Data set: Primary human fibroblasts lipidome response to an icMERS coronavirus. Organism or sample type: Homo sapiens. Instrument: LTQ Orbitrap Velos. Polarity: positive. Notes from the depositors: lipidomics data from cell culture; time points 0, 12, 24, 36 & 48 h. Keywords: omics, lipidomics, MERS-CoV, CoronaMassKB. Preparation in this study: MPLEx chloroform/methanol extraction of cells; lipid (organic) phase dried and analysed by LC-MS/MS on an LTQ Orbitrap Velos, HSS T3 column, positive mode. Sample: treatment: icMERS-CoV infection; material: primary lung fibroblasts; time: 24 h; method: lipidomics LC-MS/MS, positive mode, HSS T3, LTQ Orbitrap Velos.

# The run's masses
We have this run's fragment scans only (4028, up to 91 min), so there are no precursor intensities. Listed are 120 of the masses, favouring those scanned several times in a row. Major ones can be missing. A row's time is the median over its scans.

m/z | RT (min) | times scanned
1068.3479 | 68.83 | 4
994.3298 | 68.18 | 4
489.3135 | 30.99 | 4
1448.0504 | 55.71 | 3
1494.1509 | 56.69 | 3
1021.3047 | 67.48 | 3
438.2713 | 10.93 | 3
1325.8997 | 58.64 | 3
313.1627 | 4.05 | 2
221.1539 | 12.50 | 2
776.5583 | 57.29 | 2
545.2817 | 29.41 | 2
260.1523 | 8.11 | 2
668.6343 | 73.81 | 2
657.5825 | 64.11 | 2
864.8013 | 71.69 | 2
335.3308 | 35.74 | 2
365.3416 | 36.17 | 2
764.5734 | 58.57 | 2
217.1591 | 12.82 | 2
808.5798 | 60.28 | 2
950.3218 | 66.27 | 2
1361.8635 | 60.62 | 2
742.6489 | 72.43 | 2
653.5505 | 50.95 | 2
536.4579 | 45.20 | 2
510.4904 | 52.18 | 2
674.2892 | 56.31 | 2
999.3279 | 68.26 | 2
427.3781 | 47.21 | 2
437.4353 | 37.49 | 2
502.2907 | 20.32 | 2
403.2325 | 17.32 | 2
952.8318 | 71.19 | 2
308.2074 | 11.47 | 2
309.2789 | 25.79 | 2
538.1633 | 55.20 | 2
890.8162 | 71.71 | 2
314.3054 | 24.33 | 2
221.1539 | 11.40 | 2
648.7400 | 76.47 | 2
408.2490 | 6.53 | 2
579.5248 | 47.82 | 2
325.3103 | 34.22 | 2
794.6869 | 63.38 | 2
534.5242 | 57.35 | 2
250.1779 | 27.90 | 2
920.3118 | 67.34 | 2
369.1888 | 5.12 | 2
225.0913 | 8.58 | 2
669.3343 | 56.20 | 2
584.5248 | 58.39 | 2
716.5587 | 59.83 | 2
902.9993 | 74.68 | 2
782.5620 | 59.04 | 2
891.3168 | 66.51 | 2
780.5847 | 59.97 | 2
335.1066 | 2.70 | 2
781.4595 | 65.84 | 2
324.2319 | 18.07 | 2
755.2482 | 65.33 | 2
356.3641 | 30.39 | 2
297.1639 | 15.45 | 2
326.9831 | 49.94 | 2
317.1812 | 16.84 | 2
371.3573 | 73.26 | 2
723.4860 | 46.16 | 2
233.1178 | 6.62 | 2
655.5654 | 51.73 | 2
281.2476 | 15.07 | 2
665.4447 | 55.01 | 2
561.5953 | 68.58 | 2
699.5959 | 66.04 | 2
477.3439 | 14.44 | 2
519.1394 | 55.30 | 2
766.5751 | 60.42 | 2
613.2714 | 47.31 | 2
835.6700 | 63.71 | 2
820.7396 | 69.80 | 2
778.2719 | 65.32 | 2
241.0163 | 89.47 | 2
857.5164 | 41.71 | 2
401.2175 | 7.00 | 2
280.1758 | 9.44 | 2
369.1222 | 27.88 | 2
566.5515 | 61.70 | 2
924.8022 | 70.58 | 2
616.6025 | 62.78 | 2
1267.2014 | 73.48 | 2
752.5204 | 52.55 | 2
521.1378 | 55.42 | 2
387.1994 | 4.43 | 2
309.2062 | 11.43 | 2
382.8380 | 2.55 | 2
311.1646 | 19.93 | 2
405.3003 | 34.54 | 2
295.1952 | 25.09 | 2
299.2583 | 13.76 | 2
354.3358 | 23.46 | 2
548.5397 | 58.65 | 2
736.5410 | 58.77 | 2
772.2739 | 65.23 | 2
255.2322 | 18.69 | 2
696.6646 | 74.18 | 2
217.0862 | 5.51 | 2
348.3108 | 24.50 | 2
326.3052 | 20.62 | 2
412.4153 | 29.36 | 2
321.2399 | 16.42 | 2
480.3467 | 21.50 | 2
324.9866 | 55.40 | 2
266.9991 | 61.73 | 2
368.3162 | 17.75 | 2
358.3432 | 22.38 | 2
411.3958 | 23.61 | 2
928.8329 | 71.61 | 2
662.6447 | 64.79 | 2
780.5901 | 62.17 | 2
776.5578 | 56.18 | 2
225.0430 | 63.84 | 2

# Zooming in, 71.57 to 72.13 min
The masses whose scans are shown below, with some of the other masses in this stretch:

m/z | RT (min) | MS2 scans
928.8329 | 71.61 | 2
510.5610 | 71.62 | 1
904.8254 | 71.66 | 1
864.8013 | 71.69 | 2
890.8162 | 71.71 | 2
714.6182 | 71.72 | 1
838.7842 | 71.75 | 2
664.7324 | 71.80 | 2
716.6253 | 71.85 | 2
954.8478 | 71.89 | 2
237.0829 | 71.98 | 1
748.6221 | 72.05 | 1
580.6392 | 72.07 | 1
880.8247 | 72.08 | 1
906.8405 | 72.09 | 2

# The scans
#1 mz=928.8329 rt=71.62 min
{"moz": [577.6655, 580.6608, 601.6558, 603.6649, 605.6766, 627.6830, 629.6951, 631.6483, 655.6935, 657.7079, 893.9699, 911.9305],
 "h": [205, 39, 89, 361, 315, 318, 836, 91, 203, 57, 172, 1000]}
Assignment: Best ion formula, uncertain: C59H110NO6+.
Peak formulas, by exact mass: m/z 577.6655 C41H85+ | m/z 627.6830 C45H87+ | m/z 629.6951 C45H89+

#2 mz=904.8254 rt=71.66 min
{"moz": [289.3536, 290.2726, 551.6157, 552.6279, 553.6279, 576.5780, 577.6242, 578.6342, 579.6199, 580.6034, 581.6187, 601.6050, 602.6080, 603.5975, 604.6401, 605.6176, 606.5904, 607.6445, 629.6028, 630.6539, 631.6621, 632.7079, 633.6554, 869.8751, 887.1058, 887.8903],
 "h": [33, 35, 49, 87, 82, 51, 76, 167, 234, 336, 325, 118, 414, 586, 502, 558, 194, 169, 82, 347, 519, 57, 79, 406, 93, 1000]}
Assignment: Best ion formula, uncertain: C57H108NO6+. What was isolated is the M+2 isotope of that ion.

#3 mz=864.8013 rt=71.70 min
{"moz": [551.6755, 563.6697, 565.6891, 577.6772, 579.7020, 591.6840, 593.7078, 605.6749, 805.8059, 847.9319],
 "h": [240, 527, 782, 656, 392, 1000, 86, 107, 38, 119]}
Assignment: Best ion formula, uncertain: C54H106NO6+. This scan alone may not settle the call.

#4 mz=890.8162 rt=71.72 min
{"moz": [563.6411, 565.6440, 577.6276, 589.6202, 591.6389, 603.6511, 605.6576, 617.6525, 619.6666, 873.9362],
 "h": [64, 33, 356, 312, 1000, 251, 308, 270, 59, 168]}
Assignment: Best ion formula, uncertain: C56H108NO6+. This scan alone may not settle the call.

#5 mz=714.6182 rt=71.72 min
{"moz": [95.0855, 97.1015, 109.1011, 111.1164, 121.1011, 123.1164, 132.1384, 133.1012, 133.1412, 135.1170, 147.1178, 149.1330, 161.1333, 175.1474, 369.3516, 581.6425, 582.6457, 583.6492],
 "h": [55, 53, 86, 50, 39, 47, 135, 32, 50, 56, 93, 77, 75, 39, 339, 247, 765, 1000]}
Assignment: Ion formula C49H80NO2+; adduct and structure open. Much of the strong signal is not assigned to this ion.

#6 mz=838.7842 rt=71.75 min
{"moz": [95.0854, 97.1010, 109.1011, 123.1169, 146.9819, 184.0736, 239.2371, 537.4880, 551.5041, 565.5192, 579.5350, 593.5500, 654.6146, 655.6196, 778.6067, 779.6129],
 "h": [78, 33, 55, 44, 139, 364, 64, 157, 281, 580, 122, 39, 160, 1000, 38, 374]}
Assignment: [M+NH4]+ of TG 49:0, C52H100O6 (rule-based lipid annotation).
Peak formulas, by exact mass: m/z 95.0854 C7H11+ | m/z 109.1011 C8H13+ | m/z 123.1169 C9H15+ | m/z 239.2371 C16H31O+ | m/z 537.4880 C34H65O4+ | m/z 551.5041 C35H67O4+ | m/z 565.5192 C36H69O4+ | m/z 579.5350 C37H71O4+

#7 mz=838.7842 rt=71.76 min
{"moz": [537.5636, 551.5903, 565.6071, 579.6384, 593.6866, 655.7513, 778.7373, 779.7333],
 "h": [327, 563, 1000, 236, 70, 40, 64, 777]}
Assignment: Best ion formula, uncertain: C52H104NO6+. Much of the strong signal is not assigned to this ion.

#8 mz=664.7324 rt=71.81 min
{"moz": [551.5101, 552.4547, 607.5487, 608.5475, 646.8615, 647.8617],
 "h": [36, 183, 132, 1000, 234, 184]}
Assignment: Reads as inorganic or metal-containing ion.

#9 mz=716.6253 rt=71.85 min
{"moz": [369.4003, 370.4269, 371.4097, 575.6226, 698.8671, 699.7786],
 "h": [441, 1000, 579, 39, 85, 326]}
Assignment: Best ion formula, uncertain: C49H80NO2+. What was isolated is the M+2 isotope of that ion.

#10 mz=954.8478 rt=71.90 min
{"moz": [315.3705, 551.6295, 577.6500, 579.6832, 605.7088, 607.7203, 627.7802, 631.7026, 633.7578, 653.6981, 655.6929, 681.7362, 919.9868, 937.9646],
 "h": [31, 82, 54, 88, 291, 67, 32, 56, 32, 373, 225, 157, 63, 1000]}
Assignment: Best ion formula, uncertain: C61H112NO6+.

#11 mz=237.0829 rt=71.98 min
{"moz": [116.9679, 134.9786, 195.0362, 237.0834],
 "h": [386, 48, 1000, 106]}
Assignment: Reads as inorganic or metal-containing ion.

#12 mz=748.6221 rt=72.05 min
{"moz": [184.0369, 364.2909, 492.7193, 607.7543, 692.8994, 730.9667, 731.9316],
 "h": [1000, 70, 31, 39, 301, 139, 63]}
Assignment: Best ion formula, uncertain: C42H87NO7P+.
Peak formulas, by exact mass: m/z 184.0369 C4H11NO5P+

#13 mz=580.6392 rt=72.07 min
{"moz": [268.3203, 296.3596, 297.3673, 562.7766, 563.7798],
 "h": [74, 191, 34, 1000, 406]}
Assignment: Reads as inorganic or metal-containing ion. This scan alone may not settle the call.

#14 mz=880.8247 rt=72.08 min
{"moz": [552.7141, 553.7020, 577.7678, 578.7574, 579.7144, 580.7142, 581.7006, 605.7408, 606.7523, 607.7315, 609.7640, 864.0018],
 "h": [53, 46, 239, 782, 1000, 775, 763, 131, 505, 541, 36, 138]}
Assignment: Best ion formula, uncertain: C55H108NO6+. What was isolated is the M+2 isotope of that ion.

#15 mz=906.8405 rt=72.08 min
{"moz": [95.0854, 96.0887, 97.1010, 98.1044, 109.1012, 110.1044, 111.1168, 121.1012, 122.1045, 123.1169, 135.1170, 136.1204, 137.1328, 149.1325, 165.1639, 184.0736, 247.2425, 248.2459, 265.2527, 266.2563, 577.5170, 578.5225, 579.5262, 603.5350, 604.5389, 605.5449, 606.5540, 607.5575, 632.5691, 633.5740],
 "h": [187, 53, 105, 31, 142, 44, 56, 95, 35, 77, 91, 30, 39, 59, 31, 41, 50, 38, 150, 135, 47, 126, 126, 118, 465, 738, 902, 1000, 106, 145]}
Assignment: Ion formula C57H110NO6+; adduct and structure open. What was isolated is the M+2 isotope of that ion.

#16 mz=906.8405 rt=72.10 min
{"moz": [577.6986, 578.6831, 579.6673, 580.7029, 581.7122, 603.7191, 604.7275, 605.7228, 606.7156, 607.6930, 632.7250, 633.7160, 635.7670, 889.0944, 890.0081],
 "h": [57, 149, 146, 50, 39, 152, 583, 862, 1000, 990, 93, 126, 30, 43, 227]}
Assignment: Best ion formula, uncertain: C57H110NO6+. What was isolated is the M+2 isotope of that ion.

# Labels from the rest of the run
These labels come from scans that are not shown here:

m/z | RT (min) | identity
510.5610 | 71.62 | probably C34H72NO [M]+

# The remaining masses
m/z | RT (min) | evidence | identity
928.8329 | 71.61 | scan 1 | tentatively C59H110NO6+
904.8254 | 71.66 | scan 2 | perhaps an isotope peak of C57H108NO6+
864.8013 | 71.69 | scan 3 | tentatively C54H106NO6+
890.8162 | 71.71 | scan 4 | tentatively C56H108NO6+
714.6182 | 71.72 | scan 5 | probably C49H80NO2+ (the spectrum may be mixed)
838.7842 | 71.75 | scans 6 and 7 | TG 49:0, C52H100O6 [M+NH4]+
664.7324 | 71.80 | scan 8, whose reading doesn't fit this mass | unknown
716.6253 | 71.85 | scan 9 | perhaps an isotope peak of C49H80NO2+
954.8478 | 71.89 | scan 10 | tentatively C61H112NO6+
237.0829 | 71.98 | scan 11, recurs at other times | probably an inorganic or metal-containing ion (perhaps background, or a peak's tail)
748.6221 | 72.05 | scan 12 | tentatively C42H87NO7P+
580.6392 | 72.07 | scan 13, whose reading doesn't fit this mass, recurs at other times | unknown (perhaps background, or a peak's tail)
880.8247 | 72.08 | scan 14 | perhaps an isotope peak of C55H108NO6+
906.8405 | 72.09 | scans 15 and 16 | perhaps an isotope peak of C57H110NO6+